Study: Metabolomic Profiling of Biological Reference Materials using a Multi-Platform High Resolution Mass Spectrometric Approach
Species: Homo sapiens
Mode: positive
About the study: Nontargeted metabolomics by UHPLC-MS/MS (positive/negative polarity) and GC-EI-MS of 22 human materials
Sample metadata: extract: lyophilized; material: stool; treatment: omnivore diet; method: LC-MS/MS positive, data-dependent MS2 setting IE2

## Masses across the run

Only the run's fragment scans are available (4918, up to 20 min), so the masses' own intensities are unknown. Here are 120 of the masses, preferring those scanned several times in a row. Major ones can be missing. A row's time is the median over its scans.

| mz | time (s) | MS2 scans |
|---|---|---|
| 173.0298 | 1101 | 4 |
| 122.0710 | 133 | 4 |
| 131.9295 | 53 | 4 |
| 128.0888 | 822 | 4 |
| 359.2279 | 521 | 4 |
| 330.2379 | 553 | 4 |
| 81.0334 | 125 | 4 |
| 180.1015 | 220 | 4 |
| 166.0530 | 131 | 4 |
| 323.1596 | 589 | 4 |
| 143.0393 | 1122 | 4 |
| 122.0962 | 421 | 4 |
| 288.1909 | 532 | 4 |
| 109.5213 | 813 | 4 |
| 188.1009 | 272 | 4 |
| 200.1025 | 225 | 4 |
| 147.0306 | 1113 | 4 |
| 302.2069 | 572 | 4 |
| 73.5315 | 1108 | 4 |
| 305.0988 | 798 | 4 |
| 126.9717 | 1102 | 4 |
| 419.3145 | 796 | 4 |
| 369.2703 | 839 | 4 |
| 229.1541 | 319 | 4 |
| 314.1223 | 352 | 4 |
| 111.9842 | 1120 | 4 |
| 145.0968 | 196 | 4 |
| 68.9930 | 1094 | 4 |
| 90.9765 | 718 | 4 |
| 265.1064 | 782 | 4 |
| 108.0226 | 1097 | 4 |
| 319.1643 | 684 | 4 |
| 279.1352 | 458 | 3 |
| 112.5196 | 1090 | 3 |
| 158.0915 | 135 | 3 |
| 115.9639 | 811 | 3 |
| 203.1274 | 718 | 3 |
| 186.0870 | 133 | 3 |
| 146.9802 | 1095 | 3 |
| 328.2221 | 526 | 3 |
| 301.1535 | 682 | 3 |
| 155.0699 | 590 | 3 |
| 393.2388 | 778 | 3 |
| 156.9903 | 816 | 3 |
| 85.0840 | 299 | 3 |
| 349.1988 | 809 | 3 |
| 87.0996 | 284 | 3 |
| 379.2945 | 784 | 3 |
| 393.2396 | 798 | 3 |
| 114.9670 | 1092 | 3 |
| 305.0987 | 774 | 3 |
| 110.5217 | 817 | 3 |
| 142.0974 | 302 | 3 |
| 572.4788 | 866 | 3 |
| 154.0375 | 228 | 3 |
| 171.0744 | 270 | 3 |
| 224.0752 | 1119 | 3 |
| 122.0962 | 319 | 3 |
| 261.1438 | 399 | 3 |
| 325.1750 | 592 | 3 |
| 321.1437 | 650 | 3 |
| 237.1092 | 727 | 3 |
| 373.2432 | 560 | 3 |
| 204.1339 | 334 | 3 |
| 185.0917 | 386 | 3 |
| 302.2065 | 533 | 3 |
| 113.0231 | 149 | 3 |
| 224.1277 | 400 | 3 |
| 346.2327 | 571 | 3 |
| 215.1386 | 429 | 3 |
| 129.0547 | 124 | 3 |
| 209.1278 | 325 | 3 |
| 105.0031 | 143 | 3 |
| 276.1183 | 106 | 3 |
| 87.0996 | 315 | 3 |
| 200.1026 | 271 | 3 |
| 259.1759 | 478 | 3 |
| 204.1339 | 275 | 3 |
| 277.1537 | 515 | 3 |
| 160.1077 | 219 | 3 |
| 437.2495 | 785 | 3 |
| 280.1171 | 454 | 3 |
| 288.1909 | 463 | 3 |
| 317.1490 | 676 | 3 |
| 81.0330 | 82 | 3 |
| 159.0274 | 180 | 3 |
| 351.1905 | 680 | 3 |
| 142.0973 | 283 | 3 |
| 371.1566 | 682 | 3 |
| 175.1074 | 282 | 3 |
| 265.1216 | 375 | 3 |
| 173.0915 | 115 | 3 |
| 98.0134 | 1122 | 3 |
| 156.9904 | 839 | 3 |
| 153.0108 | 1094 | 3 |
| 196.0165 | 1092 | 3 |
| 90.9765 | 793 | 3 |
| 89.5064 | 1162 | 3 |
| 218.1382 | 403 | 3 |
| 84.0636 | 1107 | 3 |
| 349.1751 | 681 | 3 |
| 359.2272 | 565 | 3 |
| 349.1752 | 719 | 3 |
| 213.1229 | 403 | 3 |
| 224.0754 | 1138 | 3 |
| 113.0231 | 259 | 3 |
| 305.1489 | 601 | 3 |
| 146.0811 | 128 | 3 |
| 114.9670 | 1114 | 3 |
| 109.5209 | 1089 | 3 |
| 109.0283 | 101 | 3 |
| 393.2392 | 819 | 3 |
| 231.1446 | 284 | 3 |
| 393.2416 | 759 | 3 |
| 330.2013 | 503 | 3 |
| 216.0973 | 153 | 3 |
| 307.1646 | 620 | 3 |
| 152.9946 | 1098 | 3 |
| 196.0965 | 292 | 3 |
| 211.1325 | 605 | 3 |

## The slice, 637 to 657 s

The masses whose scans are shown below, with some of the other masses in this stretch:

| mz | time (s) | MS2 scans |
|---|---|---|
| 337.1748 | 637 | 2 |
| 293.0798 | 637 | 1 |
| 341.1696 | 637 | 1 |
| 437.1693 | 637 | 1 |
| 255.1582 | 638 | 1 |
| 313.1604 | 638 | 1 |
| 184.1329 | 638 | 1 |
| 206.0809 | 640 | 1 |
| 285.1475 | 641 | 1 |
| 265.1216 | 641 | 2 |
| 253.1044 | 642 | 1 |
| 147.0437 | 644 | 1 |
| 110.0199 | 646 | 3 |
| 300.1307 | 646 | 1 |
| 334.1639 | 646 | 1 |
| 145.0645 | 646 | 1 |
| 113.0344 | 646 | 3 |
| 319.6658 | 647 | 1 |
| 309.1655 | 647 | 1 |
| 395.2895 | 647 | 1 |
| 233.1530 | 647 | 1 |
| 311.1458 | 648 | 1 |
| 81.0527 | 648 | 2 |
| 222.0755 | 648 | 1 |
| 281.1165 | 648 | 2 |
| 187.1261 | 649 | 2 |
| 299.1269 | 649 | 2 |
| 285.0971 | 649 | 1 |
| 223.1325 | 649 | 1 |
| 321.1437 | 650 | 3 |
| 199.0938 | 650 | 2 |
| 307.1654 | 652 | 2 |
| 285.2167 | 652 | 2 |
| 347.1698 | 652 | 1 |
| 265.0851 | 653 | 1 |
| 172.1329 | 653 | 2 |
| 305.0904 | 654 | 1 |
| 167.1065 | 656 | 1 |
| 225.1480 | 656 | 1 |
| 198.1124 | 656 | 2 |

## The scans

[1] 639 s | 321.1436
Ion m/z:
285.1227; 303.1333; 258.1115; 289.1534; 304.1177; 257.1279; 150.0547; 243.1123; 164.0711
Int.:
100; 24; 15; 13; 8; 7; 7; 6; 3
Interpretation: Likely formula C16H20N2O5 ([M+H]+, ion C16H21N2O5+).

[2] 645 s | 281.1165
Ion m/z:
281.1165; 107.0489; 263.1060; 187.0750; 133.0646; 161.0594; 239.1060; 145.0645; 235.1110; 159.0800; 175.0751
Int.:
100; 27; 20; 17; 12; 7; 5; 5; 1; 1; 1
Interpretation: Ion formula C18H17O3+; adduct and structure open.

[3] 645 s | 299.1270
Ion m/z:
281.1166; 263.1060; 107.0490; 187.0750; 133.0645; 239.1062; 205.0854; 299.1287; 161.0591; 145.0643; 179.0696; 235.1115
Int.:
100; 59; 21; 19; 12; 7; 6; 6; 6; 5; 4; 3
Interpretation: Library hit: Enterolactone; C18H18O4; [M+H]+; O=C1OCC(Cc2cccc(O)c2)C1Cc1cccc(O)c1. Regioisomers cannot be ruled out by MS2. Belongs to Lignans, neolignans and related compounds > Furanoid lignans.

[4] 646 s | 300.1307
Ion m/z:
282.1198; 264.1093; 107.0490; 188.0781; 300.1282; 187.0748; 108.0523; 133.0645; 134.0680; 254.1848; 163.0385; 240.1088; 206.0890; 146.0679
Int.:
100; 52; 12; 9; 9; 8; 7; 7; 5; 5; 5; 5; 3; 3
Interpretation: Ion formula C18H19O4+; adduct and structure open. The selected precursor is its M+1 isotope peak.

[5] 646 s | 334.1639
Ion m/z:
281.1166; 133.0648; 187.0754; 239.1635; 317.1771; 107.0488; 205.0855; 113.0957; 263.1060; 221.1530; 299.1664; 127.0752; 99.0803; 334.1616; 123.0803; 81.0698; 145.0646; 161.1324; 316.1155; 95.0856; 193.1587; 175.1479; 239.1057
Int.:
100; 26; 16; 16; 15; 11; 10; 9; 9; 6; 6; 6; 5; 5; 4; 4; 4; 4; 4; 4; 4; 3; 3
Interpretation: Likely formula C18H20O5 ([M+NH4]+, ion C18H24NO5+).

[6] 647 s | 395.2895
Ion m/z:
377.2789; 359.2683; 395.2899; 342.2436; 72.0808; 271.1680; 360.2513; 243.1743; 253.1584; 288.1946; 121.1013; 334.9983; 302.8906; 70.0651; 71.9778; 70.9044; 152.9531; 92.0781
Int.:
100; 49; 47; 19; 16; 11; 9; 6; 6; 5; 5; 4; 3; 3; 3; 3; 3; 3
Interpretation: Peaks explained: 377.2789 C22H37N2O3+, 359.2683 C22H35N2O2+. Likely formula C22H38N2O4 ([M+H]+, ion C22H39N2O4+).

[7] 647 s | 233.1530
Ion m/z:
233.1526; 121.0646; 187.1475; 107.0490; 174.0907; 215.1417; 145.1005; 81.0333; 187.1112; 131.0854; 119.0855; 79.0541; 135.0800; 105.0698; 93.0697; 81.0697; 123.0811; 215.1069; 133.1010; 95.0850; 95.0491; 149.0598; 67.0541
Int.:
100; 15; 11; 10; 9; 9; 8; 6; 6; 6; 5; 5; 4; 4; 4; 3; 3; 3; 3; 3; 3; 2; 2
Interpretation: Ion formula C15H21O2+; adduct and structure open.

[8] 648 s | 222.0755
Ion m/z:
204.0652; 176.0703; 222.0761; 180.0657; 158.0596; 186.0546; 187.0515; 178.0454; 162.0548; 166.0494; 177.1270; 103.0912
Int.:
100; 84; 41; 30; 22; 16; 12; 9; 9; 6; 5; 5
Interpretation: Fragment formulas: 204.0652 C11H10NO3+, 180.0657 C9H10NO3+, 176.0703 C10H10NO2+, 158.0596 C10H8NO+. Likely formula C11H11NO4 ([M+H]+, ion C11H12NO4+).
Structure candidates for C11H11NO4 [M+H]+, most likely first: 0.06 CC(=O)C(=O)Nc1ccc(CC(=O)O)cc1 (in silico) | 0.06 Hyrtioerectine C, O=C(O)C(O)Cc1c[nH]c2ccc(O)cc12 | 0.88 not listed

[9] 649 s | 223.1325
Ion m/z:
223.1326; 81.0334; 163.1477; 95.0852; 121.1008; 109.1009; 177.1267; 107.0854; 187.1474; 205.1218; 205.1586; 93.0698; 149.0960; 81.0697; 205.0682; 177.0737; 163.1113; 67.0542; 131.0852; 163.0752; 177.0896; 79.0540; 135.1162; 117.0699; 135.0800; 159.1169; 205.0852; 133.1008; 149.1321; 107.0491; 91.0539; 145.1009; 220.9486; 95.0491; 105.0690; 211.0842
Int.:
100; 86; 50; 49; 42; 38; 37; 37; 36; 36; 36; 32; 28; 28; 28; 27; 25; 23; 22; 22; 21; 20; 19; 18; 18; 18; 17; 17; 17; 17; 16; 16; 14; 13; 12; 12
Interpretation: Ion formula C13H19O3+; adduct and structure open.

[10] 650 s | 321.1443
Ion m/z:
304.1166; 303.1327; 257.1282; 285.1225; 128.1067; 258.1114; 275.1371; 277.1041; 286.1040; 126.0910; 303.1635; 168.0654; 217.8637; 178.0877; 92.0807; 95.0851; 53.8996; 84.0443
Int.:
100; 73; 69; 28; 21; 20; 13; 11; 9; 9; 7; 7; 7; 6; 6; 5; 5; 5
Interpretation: Fragment formulas: 304.1166 C16H18NO5+, 303.1327 C16H19N2O4+, 285.1225 C16H17N2O3+, 258.1114 C15H16NO3+, 257.1282 C15H17N2O2+, 128.1067 C7H14NO+. Ion formula C16H21N2O5+; adduct and structure open.

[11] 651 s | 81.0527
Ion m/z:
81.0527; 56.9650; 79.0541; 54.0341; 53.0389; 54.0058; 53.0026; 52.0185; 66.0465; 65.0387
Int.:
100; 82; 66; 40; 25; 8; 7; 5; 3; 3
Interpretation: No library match. No confident formula.

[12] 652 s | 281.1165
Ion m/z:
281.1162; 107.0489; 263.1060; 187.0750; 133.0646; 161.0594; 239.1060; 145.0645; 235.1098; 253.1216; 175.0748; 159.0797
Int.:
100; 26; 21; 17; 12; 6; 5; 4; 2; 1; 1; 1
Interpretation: Elutes with scan 3, and the two masses fit one molecule, C18H18O4, as [M+H]+ there and [M+H-H2O]+ here. So this ion is probably C18H17O3+.

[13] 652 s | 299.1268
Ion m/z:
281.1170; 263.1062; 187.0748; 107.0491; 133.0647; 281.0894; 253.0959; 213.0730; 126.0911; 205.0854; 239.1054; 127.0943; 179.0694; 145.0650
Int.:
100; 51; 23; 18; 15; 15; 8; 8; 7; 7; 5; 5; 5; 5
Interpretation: Appears at about the same time as scan 5, and together they fit one molecule, C18H20O5, as [M+NH4]+ there and [M+H-H2O]+ here. From this scan alone: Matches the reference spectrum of Enterolactone. Formula C18H18O4, ion [M+H]+, structure C(c1cccc(O)c1)C1C(=O)OCC1Cc1cccc(O)c1. (Lignans, neolignans and related compounds / Furanoid lignans)

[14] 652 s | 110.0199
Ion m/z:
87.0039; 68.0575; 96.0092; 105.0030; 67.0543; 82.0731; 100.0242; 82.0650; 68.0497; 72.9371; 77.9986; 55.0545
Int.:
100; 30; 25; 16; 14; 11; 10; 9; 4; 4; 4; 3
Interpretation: Reads as inorganic or metal-containing ion. This scan alone may not settle the call.

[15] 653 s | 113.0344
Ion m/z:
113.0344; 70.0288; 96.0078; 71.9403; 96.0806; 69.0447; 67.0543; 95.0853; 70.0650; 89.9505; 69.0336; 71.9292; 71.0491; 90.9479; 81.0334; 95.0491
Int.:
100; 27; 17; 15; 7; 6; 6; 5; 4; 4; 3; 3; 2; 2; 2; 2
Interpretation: Tentatively Uracil, O=c1cc[nH]c(=O)[nH]1 (C4H4N2O2, [M+H]+).
Structure candidates for C4H4N2O2 [M+H]+, most likely first: 0.63 Uracil, O=c1cc[nH]c(=O)[nH]1 | 0.37 not listed

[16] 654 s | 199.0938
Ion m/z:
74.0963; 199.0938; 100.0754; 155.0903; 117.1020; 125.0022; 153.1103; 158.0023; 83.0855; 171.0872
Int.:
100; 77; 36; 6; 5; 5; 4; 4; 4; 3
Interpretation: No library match. No confident formula. Low-mass fragments fit 117.1020 C5H13N2O+.

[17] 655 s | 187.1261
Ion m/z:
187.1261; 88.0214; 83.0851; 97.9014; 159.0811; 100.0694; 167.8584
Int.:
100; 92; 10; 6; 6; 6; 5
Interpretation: Fragment formulas: 88.0214 C3H6NS+, 83.0851 C6H11+. Likely formula C9H18N2S ([M+H]+, ion C9H19N2S+).
Structure candidates for C9H18N2S [M+H]+, most likely first: 0.05 CSCC(N)=NC1CCCCC1 (in silico) | 0.03 N,4-diethyl-4-methyl-1,3-thiazinan-2-imine, CCN=C1NC(C)(CC)CCS1 | 0.03 3-butyl-2,3,6,7-tetrahydro-1,4-thiazepin-5-amine, CCCCC1CSCCC(N)=N1 | 0.89 not listed

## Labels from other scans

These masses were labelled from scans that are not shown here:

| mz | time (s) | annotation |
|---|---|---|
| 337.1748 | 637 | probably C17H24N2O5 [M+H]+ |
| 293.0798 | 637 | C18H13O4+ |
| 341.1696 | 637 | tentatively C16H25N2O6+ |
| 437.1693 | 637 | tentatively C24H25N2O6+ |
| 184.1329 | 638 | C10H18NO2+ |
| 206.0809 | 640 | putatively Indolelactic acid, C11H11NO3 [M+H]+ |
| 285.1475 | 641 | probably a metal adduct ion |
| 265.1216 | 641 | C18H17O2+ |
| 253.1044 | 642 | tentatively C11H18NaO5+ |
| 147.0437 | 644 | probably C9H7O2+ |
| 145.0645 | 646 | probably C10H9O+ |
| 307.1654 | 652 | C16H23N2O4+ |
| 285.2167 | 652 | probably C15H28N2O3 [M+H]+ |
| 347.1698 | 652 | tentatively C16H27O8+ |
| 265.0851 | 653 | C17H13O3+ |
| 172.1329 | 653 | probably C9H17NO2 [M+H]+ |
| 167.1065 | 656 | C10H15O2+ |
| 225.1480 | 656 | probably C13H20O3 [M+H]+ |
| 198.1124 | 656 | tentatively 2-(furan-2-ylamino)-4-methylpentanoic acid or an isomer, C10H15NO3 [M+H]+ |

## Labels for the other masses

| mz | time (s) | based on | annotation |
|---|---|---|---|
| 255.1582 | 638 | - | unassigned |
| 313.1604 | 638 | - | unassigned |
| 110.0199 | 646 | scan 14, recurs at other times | probably an inorganic or metal-containing ion (perhaps background, or a peak's tail) |
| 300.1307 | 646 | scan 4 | perhaps an isotope peak of C18H19O4+ |
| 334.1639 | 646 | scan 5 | probably C18H20O5 [M+NH4]+ |
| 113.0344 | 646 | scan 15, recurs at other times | tentatively Uracil, C4H4N2O2 [M+H]+ (perhaps background, or a peak's tail) |
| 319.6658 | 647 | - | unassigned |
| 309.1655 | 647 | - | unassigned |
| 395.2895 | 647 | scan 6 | probably C22H38N2O4 [M+H]+ |
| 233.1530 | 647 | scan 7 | C15H21O2+ |
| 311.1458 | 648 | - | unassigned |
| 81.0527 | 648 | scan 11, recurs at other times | unassigned (perhaps background, or a peak's tail) |
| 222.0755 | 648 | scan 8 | probably C11H11NO4 [M+H]+ |
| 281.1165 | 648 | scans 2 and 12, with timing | probably [M+H-H2O]+ of the molecule that gives 299.1269 (putatively Enterolactone) |
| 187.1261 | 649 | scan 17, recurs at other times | probably C9H18N2S [M+H]+ (perhaps background, or a peak's tail) |
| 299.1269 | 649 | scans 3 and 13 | putatively Enterolactone, C18H18O4 [M+H]+ |
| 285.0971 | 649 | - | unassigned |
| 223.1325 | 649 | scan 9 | C13H19O3+ |
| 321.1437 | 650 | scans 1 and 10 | probably C16H20N2O5 [M+H]+ |
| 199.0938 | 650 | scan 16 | unassigned |
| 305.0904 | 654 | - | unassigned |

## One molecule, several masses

- At 649 s, 2 masses probably come from one molecule, putatively Enterolactone (C18H18O4): 299.1269 [M+H]+ and 281.1165 [M+H-H2O]+.